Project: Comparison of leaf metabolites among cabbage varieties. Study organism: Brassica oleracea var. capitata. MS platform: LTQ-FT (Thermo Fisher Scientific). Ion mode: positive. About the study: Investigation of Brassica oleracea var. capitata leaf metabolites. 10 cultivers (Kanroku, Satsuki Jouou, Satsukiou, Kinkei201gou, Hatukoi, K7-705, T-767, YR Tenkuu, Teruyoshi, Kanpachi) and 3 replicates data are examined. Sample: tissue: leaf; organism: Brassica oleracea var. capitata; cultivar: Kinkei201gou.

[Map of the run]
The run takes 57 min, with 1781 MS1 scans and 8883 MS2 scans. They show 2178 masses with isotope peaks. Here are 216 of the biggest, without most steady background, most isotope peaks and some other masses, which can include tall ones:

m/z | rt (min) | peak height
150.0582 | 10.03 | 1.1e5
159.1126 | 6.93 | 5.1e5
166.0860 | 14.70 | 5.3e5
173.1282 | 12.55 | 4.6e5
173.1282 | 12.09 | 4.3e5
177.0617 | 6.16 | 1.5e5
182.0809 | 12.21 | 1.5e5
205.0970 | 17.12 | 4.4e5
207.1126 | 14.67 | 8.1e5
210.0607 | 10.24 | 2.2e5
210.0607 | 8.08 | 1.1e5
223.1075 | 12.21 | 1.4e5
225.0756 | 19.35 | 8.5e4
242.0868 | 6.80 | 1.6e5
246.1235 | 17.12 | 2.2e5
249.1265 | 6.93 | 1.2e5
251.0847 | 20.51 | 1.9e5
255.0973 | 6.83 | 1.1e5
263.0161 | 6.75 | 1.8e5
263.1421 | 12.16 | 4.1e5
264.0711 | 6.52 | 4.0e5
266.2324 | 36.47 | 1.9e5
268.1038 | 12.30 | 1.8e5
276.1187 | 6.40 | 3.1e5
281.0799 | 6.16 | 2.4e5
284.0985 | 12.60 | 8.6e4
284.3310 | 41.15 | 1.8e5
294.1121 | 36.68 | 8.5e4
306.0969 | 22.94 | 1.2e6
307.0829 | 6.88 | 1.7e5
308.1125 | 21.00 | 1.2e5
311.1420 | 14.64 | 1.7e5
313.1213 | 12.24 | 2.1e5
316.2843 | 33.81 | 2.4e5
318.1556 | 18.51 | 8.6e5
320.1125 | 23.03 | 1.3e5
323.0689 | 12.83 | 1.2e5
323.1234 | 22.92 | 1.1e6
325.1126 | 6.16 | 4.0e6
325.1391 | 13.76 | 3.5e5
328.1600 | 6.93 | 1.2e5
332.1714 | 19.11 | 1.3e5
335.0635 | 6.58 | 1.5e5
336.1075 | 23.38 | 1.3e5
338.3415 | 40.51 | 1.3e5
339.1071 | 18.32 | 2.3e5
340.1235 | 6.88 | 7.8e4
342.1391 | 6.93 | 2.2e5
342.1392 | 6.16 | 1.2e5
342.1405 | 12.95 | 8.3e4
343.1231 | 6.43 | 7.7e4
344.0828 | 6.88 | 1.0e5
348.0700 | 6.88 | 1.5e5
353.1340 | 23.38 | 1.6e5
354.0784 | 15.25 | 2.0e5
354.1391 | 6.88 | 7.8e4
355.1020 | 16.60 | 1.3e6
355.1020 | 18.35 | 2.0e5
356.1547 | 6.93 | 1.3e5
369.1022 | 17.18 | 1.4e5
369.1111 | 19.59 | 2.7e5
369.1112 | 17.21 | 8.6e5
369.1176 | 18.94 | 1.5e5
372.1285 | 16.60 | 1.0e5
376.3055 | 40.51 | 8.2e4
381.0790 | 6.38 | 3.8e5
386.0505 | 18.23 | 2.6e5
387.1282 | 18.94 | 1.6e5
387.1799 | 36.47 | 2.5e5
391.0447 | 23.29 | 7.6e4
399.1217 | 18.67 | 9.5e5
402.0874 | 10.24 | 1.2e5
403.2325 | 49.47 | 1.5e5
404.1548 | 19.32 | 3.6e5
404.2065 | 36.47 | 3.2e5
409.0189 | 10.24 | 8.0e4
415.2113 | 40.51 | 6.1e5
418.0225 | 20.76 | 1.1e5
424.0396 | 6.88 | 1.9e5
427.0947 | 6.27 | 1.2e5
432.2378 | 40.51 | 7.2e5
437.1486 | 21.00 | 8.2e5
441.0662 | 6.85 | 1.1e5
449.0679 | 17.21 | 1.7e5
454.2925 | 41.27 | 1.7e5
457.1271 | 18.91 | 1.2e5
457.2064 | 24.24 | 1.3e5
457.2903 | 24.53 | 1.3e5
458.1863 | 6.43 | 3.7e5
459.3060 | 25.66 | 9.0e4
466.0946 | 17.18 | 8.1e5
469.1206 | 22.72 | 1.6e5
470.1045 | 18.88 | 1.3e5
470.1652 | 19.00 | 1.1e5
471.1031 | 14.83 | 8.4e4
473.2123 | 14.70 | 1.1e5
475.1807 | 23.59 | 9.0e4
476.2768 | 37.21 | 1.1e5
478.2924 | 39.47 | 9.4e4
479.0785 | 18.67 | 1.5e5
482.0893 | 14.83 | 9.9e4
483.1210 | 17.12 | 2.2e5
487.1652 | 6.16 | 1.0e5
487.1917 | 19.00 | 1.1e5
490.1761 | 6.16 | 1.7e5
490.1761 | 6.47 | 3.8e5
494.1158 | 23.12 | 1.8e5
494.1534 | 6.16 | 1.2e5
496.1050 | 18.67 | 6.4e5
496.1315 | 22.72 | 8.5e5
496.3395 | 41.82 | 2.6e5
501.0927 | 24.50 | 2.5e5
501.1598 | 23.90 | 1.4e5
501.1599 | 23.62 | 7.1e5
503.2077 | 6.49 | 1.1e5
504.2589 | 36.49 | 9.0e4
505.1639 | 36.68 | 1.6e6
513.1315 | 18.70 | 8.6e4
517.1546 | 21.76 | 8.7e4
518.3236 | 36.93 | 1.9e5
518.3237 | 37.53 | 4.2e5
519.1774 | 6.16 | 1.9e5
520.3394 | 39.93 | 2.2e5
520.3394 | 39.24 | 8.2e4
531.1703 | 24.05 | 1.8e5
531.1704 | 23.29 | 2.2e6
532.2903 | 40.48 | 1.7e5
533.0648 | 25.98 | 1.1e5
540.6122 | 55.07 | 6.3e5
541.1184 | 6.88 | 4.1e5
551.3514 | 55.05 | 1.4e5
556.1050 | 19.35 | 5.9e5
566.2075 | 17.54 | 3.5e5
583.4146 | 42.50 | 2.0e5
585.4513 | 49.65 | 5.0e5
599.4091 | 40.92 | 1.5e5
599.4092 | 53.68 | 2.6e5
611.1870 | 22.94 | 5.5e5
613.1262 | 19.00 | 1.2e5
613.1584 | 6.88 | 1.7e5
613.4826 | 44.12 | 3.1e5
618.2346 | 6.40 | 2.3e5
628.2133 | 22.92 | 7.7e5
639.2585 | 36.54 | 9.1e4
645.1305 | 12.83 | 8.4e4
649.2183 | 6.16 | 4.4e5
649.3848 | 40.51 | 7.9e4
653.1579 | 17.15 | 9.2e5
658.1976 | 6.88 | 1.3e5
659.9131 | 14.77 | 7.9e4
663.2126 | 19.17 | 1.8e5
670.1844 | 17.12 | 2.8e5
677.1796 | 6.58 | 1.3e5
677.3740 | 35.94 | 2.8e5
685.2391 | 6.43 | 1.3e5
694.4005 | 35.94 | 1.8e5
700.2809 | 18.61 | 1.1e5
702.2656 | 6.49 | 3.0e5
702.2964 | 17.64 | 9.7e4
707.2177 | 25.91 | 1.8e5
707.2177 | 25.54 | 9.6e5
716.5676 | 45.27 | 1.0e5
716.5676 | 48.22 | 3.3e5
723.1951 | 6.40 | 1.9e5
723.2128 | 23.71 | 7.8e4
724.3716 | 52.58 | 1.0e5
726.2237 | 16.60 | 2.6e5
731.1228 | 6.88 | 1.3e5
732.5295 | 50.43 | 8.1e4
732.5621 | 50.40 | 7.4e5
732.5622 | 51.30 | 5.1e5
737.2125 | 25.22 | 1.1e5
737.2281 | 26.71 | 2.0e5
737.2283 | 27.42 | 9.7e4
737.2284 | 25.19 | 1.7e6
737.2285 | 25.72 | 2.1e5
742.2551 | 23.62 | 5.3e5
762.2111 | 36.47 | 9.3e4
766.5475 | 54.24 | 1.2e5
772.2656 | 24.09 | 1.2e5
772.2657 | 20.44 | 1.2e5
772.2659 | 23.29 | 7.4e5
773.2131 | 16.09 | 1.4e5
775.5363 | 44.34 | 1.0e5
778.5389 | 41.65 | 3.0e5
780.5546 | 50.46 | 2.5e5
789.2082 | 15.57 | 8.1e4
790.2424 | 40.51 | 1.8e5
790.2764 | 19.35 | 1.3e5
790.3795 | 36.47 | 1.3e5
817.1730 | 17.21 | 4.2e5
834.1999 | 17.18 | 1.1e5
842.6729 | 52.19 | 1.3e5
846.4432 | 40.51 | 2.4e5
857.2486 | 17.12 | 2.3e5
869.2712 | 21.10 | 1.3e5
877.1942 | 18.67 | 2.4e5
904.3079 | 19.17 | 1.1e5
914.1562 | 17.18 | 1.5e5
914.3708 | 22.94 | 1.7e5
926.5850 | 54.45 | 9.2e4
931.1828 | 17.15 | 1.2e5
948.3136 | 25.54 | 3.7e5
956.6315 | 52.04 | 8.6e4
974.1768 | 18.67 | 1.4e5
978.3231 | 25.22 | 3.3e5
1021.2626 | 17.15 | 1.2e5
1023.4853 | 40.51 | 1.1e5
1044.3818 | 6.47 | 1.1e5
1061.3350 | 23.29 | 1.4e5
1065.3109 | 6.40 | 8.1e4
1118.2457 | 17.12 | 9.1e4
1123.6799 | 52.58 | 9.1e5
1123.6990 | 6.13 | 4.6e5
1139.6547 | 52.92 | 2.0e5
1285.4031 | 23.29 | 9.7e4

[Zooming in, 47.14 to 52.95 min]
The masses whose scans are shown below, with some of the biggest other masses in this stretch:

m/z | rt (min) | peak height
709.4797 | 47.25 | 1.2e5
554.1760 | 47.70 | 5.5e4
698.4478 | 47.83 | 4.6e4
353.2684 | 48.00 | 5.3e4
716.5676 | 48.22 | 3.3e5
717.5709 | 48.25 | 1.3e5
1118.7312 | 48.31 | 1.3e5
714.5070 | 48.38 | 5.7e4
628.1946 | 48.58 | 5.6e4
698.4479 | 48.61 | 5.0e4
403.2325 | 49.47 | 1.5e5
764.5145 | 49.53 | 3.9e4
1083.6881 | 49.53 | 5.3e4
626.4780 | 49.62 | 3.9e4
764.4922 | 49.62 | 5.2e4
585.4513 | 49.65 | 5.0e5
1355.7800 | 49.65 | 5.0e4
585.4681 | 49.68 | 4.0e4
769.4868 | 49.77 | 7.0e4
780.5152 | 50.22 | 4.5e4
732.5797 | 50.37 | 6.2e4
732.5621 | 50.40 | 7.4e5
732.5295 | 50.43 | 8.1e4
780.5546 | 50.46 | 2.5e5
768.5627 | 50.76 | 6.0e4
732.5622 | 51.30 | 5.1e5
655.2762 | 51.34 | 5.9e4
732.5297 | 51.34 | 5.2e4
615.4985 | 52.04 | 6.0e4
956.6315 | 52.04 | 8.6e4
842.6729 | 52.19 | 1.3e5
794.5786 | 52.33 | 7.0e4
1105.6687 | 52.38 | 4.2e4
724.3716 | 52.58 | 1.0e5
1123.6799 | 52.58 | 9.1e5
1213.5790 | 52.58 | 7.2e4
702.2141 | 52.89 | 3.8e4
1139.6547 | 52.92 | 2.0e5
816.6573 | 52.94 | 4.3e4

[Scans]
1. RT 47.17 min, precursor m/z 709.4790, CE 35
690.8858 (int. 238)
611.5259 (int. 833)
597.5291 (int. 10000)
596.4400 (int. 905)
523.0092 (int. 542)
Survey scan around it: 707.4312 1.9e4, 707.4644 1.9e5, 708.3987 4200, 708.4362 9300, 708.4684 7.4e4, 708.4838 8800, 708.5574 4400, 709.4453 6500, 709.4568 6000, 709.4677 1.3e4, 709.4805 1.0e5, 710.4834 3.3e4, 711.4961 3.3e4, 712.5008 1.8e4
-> Tentative composition C40H70O8P+. A better scan would help confirm this. Some main peaks are unassigned, so the spectrum may be mixed.

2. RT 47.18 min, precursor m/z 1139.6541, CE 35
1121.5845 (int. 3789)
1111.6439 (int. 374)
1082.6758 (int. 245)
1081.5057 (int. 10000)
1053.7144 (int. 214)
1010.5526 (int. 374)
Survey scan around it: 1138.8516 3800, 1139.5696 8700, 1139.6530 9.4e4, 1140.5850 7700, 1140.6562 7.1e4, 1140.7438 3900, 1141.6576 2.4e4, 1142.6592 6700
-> Tentative composition C60H92KN8O11+. Another ion of the same compound would help confirm this. Some main peaks are unassigned, so the spectrum may be mixed.

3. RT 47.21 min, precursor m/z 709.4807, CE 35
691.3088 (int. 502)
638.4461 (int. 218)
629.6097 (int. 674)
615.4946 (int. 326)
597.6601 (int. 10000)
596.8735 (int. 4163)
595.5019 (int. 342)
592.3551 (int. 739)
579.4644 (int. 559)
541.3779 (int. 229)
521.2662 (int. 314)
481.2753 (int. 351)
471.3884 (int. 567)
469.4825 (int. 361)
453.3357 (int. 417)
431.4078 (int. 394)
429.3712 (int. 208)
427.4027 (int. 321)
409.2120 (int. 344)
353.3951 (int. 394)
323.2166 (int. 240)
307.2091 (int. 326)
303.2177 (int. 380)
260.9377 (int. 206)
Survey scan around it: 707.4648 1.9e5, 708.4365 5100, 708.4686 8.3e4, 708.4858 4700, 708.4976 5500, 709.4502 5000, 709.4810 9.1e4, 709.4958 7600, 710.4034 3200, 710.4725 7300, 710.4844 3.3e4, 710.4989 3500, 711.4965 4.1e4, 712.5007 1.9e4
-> Tentative composition C40H70O8P+. A better scan would help confirm this. Some main peaks are unassigned, so the spectrum may be mixed.

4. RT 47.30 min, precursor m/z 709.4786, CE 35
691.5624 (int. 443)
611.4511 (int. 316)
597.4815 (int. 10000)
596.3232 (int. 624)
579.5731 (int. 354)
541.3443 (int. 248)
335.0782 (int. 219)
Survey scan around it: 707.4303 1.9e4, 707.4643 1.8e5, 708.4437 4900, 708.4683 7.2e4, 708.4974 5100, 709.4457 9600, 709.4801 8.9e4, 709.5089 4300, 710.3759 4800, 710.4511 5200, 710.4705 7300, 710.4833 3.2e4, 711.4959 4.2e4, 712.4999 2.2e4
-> Tentative composition C40H70O8P+. A better scan would help confirm this.
Candidates for C40H69O8P [M+H]+, with the chance of each: CCC=CCC=CCC=CCC=CCCCCCCCCC(=O)OC(COC(=O)CCCCCCCC=CCCCC)COP(=O)(O)OC, p=11%; CCC=CCC=CCC=CCCCCCCCCCC(=O)OC(COC(=O)CCCCCCCC=CCC=CCCC)COP(=O)(O)OC, p=6%; CCC=CCC=CCC=CCCCCCC(=O)OC(COC(=O)CCCCCCCCCC=CCC=CCCCCC)COP(=O)(O)OC, p=5%; CCC=CCC=CCC=CCCCCCCCC(=O)OC(COC(=O)CCCCCCCC=CCC=CCCCCC)COP(=O)(O)OC, p=5%; CCC=CCC=CCC=CCC=CCCCCCCC(=O)OC(COC(=O)CCCCCCCC=CCCCCCC)COP(=O)(O)OC, p=4%; none of these, p=69%

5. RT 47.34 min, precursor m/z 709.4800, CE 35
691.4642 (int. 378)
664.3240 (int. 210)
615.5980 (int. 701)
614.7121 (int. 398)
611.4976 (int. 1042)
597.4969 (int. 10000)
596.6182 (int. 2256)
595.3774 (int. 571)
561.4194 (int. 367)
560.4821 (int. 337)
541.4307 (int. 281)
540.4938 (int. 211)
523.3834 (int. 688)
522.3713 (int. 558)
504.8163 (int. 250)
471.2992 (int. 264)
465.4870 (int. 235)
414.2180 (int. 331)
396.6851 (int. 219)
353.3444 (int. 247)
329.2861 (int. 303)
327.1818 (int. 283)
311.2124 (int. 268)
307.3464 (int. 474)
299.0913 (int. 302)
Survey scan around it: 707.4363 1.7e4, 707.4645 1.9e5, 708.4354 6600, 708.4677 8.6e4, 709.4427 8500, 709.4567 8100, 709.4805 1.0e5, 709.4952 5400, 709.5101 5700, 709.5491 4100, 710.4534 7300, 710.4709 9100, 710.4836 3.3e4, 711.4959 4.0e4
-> Tentative composition C40H70O8P+. A better scan would help confirm this.

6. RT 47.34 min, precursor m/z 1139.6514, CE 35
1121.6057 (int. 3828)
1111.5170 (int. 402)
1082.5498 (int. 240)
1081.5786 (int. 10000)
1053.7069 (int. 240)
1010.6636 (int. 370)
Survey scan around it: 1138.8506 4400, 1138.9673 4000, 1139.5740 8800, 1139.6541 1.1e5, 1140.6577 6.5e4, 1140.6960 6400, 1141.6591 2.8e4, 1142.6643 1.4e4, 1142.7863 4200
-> Tentatively Aureobasidin A, CCC(C)C1NC(=O)C2CCCN2C(=O)C(Cc2ccccc2)N(C)C(=O)C(Cc2ccccc2)NC(=O)C(C(C)C)N(C)C(=O)C(C(C)CC)OC(=O)C(C(C)(C)O)N(C)C(=O)C(CC(C)C)NC(=O)C(C(C)C)N(C)C1=O or a related isomer (C60H92N8O11, [M+K]+). Another ion of the same compound would help confirm this.
Peak formulas, by exact mass: 1081.5786 = C56H82KN8O11+ (loss of C4H10)

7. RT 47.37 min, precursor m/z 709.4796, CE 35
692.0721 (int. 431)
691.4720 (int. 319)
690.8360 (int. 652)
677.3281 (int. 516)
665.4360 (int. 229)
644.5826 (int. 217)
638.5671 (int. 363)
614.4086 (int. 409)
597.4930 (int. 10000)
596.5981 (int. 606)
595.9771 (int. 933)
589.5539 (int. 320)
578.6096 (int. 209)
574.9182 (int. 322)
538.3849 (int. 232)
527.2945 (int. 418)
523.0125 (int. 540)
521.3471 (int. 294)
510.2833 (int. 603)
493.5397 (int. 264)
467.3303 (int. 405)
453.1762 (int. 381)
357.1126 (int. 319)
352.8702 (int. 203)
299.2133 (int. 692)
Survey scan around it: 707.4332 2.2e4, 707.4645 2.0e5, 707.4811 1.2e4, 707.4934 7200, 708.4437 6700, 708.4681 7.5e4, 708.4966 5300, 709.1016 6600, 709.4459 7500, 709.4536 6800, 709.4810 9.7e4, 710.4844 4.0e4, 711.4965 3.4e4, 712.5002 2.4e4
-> Tentative composition C40H70O8P+. A better scan would help confirm this.
Peak formulas, by exact mass: 467.3303 = C27H48O4P+; 597.4930 = C39H65O4+ (loss of CH5O4P)
Candidates for C40H69O8P [M+H]+, with the chance of each: CCC=CCC=CCC=CCC=CCCCCCCCCC(=O)OC(COC(=O)CCCCCCCC=CCCCC)COP(=O)(O)OC, p=11%; CCC=CCC=CCC=CCCCCCCCCCC(=O)OC(COC(=O)CCCCCCCC=CCC=CCCC)COP(=O)(O)OC, p=6%; CCC=CCC=CCC=CCCCCCC(=O)OC(COC(=O)CCCCCCCCCC=CCC=CCCCCC)COP(=O)(O)OC, p=5%; CCC=CCC=CCC=CCCCCCCCC(=O)OC(COC(=O)CCCCCCCC=CCC=CCCCCC)COP(=O)(O)OC, p=5%; CCC=CCC=CCC=CCC=CCCCCCCC(=O)OC(COC(=O)CCCCCCCC=CCCCCCC)COP(=O)(O)OC, p=4%; none of these, p=69%

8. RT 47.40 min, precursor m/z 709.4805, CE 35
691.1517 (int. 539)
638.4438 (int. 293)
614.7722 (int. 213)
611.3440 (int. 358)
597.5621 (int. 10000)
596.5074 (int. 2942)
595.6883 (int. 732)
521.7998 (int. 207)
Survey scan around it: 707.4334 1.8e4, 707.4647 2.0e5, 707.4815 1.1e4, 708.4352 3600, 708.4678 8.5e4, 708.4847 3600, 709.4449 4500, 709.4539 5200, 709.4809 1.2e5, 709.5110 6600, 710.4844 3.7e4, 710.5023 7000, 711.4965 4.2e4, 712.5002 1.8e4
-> Tentative composition C40H70O8P+. A better scan would help confirm this. Some main peaks are unassigned, so the spectrum may be mixed.

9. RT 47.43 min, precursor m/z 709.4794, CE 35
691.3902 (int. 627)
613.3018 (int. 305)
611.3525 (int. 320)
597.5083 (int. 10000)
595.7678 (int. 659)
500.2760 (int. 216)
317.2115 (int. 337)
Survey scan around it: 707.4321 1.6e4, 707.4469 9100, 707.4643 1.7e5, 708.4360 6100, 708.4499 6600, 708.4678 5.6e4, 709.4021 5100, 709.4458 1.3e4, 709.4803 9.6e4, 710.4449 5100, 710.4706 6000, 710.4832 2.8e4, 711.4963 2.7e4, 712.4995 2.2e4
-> Tentative composition C40H70O8P+. A better scan would help confirm this.

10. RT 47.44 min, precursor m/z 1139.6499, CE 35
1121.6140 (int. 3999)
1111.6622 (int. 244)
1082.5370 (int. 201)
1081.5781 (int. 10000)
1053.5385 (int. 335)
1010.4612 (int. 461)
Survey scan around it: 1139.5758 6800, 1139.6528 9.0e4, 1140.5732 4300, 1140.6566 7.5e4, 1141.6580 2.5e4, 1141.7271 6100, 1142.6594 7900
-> Tentatively Aureobasidin A, CCC(C)C1NC(=O)C2CCCN2C(=O)C(Cc2ccccc2)N(C)C(=O)C(Cc2ccccc2)NC(=O)C(C(C)C)N(C)C(=O)C(C(C)CC)OC(=O)C(C(C)(C)O)N(C)C(=O)C(CC(C)C)NC(=O)C(C(C)C)N(C)C1=O or a related isomer (C60H92N8O11, [M+K]+). Another ion of the same compound would help confirm this.
Peak formulas, by exact mass: 1081.5781 = C56H82KN8O11+ (loss of C4H10)

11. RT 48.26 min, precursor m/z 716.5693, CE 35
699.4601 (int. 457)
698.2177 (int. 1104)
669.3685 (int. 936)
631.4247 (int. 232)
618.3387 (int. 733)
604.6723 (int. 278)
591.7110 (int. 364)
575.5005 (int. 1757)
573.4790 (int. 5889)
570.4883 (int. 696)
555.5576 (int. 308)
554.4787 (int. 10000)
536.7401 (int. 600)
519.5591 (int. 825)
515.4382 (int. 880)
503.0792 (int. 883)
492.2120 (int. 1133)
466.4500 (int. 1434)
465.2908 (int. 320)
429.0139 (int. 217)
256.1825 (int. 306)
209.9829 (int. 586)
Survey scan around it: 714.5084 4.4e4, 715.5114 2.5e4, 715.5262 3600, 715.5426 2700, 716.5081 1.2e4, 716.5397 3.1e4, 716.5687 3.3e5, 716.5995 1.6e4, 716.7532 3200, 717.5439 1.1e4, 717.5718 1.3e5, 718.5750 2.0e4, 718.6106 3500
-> Tentative composition C40H78NO9+. A better scan would help confirm this.
Peak formulas, by exact mass: 554.4787 = C33H64NO5+ (loss of C7H14O4); 570.4883 = C37H64NO3+; 575.5005 = C37H67O4+

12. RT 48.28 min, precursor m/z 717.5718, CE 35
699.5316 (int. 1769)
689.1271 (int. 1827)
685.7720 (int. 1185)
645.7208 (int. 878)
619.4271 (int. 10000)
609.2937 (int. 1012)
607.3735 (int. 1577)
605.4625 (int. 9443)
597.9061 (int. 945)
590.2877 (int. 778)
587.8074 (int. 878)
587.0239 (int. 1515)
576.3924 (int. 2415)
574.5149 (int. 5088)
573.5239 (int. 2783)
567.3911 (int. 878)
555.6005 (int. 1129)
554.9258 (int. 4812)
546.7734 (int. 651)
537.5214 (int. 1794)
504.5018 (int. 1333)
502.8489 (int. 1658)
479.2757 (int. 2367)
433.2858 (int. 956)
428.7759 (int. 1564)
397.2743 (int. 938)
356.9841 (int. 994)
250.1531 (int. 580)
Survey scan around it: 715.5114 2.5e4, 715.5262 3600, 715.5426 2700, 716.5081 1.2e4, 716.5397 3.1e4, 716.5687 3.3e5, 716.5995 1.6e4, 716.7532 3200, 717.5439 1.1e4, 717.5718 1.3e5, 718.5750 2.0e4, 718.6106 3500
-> Tentative composition C40H78NO9+. What was isolated is the M+1 isotope of that ion.

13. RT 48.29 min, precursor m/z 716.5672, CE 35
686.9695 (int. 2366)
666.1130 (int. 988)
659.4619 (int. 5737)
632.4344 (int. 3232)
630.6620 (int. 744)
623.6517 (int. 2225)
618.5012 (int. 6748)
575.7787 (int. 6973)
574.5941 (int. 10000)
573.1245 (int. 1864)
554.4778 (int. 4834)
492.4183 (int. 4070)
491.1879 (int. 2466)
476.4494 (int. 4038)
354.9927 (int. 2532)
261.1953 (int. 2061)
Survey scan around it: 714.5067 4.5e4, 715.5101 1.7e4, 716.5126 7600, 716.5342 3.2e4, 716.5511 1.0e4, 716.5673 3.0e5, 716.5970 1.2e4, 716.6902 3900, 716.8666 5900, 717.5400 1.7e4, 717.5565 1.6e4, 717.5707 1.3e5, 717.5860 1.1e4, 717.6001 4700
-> Tentative composition C40H78NO9+. A better scan would help confirm this.
Peak formulas, by exact mass: 476.4494 = C31H58NO2+; 554.4778 = C33H64NO5+ (loss of C7H14O4)

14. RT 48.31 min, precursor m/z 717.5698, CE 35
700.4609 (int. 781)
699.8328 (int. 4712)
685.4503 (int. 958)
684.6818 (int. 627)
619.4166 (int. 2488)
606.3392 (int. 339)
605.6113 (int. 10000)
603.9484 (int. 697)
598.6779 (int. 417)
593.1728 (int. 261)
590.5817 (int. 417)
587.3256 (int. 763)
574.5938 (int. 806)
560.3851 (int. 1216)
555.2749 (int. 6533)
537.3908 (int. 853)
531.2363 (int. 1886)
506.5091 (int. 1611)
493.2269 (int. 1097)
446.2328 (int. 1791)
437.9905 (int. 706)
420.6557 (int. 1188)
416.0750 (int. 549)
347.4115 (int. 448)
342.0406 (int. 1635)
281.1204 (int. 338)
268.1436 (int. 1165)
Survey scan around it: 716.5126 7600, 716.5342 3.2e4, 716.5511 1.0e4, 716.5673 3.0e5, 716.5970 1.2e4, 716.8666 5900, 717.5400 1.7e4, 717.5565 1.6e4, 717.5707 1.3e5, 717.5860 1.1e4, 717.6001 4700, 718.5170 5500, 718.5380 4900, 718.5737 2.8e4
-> Tentative composition C40H78NO9+. What was isolated is the M+1 isotope of that ion.

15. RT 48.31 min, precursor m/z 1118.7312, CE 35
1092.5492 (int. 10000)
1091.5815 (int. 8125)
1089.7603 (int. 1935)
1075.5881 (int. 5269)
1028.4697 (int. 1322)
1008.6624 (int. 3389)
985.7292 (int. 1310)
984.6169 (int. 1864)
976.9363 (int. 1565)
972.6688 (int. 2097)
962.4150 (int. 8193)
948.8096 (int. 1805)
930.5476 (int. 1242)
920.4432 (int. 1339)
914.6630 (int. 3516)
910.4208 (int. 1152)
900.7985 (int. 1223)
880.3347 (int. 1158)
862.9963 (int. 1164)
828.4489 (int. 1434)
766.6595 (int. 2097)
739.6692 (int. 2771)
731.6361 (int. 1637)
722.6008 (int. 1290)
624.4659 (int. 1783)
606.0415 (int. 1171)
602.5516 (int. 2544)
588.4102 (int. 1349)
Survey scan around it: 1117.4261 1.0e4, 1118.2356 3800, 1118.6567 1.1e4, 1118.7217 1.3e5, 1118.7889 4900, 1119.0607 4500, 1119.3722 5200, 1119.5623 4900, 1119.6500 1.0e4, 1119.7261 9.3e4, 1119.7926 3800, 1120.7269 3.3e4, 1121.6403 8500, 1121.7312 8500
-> Tentative composition C60H96N9O11+. Another ion of the same compound would help confirm this. Some main peaks are unassigned, so the spectrum may be mixed.

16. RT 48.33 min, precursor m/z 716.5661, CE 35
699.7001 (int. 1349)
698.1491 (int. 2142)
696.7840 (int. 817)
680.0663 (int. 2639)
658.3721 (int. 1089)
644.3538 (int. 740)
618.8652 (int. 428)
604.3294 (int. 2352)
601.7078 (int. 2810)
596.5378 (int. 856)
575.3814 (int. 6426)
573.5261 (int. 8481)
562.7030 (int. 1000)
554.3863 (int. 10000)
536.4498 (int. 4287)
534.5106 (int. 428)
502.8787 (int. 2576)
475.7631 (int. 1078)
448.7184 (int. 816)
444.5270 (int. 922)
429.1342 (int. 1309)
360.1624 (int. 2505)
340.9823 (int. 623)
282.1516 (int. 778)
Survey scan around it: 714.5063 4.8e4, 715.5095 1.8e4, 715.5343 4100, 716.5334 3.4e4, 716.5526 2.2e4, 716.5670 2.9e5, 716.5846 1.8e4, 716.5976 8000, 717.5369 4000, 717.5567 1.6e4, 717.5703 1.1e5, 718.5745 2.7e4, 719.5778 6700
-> Tentative composition C40H78NO9+. A better scan would help confirm this. Some main peaks are unassigned, so the spectrum may be mixed.

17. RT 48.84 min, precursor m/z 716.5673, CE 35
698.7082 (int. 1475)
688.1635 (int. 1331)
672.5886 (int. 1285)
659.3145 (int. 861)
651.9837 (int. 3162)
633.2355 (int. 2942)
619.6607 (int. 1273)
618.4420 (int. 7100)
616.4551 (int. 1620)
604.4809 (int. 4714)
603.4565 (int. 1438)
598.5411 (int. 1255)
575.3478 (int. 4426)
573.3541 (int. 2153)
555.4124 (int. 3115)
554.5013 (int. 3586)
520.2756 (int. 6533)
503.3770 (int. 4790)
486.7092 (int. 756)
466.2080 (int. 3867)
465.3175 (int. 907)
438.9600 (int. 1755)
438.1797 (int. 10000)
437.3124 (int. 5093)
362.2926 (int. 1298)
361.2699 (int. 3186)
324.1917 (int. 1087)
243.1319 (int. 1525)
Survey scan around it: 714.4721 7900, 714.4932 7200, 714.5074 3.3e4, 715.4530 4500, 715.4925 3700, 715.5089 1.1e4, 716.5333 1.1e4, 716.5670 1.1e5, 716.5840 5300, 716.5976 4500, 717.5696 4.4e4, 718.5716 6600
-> Tentative composition C40H78NO9+. A better scan would help confirm this. Some main peaks are unassigned, so the spectrum may be mixed.

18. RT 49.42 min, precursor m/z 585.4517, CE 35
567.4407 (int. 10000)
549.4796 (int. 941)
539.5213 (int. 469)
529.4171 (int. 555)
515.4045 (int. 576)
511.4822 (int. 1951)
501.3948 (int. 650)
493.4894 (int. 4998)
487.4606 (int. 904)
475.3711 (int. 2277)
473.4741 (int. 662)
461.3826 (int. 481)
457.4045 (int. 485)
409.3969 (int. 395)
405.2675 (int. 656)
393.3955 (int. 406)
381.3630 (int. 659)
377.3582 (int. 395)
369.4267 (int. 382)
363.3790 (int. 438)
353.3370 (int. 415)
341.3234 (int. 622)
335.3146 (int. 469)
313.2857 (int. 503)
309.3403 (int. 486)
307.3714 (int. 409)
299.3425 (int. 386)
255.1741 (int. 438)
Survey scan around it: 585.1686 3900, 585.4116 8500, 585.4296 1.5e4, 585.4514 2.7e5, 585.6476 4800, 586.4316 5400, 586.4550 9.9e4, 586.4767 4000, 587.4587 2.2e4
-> Tentative composition C37H61O5+.
Peak formulas, by exact mass: 255.1741 = C18H23O+; 341.3234 = C25H41+; 405.2675 = C24H37O5+ (loss of C13H24); 457.4045 = C31H53O2+ (loss of C6H8O3); 501.3948 = C32H53O4+ (loss of C5H8O); 515.4045 = C33H55O4+ (loss of C4H6O); 567.4407 = C37H59O4+ (loss of H2O)

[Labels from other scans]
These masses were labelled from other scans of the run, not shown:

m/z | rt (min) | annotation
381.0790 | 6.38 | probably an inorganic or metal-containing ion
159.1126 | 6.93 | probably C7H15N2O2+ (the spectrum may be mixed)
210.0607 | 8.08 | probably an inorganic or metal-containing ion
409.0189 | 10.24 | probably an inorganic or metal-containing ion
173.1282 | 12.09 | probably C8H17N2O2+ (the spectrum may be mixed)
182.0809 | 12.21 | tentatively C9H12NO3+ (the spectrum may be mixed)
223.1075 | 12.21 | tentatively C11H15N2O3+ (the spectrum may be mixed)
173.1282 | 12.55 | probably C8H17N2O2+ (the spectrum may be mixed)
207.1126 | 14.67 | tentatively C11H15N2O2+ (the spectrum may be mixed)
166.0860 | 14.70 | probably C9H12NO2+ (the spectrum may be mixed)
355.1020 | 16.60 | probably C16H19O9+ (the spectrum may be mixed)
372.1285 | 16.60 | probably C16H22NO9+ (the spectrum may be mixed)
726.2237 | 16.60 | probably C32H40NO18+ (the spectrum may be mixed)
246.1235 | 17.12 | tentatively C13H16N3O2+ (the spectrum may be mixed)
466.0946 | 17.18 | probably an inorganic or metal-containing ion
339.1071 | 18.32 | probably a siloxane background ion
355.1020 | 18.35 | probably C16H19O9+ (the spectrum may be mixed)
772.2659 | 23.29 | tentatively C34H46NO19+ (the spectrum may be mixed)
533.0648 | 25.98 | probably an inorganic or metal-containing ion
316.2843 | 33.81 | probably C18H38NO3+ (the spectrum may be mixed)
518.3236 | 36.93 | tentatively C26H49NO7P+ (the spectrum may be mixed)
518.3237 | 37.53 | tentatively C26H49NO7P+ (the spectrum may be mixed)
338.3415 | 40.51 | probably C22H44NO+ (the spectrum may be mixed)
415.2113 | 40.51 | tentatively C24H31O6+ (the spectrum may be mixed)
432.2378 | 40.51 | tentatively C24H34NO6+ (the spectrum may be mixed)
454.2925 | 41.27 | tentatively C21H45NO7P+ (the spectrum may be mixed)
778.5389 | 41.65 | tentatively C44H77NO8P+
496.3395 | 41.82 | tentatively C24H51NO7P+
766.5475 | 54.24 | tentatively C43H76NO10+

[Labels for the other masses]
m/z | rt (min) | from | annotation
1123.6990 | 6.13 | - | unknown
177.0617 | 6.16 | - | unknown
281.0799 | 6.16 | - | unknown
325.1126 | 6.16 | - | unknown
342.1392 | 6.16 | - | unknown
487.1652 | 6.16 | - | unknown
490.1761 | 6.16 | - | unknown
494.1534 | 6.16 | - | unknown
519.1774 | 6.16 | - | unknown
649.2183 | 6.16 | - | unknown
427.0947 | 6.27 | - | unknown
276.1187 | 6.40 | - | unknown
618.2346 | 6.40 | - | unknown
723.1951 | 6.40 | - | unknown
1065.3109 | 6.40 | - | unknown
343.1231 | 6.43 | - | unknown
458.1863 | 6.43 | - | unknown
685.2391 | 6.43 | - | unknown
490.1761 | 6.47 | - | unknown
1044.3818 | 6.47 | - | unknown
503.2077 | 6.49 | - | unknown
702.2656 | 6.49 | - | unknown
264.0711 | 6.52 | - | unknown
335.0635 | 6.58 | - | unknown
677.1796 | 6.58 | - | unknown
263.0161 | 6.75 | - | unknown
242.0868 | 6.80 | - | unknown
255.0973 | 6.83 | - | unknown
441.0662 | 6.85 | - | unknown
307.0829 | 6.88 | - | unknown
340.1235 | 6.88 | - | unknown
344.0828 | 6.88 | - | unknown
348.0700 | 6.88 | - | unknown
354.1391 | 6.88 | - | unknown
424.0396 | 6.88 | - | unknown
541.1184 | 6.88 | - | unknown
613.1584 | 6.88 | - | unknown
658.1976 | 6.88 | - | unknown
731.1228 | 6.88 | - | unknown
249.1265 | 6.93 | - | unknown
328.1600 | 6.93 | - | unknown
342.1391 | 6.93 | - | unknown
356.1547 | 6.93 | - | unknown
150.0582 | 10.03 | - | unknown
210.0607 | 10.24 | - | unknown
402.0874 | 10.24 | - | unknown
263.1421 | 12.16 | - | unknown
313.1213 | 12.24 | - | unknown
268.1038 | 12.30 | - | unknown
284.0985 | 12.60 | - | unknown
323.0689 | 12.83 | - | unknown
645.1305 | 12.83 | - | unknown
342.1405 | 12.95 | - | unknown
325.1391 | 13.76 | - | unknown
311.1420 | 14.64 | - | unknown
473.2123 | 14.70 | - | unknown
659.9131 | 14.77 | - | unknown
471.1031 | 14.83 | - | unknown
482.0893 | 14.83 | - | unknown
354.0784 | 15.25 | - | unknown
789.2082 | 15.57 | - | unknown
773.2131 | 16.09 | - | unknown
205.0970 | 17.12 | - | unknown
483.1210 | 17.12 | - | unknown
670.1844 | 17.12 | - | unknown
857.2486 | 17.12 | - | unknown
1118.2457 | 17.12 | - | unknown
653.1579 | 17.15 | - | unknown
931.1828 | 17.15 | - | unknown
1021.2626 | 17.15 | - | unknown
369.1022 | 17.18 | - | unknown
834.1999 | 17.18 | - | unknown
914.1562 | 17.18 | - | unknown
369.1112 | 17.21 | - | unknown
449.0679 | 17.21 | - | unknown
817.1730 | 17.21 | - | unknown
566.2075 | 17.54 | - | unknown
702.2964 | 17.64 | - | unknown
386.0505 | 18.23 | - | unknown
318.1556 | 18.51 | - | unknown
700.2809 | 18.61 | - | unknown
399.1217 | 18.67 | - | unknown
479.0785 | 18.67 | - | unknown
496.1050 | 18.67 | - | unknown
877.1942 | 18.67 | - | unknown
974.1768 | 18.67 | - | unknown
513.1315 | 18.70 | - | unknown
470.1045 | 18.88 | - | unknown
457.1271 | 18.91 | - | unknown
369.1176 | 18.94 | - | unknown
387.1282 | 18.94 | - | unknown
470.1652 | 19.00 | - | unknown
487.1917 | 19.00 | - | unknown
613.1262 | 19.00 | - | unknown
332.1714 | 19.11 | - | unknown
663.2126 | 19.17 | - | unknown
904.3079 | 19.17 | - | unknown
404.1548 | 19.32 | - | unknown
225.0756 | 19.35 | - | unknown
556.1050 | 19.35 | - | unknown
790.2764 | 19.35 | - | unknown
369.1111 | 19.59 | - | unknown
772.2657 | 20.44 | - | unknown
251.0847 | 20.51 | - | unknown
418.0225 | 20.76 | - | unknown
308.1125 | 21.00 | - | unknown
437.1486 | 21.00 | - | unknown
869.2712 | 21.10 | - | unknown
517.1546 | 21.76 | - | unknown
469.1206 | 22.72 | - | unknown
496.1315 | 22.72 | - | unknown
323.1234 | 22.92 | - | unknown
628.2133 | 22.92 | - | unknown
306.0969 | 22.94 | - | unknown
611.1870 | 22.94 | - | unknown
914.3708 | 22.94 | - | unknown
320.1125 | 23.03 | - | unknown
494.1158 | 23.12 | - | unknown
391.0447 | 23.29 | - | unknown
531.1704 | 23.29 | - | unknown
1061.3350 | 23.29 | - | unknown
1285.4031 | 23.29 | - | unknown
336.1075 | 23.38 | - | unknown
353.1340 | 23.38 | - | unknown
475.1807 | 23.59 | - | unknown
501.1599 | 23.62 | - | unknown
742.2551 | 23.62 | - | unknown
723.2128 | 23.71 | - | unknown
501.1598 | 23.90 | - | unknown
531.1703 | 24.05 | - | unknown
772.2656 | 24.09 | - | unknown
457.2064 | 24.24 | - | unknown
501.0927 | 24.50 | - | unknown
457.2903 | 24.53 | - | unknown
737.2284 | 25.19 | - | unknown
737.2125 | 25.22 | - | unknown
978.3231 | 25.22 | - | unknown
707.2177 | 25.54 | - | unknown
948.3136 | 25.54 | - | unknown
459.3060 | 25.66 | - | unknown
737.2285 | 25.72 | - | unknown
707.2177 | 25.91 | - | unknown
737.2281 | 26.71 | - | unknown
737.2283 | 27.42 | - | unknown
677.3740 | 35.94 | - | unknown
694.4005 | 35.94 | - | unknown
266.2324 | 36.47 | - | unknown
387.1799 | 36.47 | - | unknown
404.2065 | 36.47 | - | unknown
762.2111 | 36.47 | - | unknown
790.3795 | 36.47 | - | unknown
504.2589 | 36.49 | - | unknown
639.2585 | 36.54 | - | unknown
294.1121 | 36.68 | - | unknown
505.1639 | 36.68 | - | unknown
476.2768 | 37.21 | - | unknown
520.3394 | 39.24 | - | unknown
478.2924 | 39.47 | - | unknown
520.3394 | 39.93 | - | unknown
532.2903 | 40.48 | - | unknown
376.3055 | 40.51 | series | likely a PEG-type polymer or detergent, in a series 44.026 Da apart in neutral mass
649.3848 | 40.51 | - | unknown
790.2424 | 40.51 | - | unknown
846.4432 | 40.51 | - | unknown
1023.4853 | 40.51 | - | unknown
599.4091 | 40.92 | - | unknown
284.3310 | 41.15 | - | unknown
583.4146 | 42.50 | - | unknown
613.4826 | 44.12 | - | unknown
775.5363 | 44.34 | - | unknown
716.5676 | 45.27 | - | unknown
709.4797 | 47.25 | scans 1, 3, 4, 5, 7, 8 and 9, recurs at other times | tentatively C40H70O8P+ (the spectrum may be mixed) (perhaps background, or a peak's tail)
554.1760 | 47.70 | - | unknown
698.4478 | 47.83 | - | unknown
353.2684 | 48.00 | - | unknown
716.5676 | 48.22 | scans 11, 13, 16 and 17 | tentatively C40H78NO9+
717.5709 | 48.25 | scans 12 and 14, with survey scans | probably an isotope peak of 716.5676
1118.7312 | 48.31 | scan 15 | tentatively C60H96N9O11+ (the spectrum may be mixed)
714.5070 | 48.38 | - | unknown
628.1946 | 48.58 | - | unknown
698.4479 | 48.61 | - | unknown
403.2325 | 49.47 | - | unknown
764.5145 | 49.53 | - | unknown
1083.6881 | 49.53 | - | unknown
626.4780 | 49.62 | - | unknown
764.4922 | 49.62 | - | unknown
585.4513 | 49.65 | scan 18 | tentatively C37H61O5+
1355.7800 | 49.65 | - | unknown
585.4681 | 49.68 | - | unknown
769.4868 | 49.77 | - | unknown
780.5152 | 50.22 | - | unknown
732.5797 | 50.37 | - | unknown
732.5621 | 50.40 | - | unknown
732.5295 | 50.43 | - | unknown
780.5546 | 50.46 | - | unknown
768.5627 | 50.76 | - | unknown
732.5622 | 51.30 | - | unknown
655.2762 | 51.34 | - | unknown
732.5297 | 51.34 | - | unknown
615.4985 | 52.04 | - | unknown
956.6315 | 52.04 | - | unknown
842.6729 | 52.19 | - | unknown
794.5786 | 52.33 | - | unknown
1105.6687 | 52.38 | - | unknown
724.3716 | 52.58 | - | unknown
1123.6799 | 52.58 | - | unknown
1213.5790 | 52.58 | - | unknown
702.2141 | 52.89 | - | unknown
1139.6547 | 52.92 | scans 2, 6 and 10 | tentatively Aureobasidin A or an isomer, C60H92N8O11 [M+K]+
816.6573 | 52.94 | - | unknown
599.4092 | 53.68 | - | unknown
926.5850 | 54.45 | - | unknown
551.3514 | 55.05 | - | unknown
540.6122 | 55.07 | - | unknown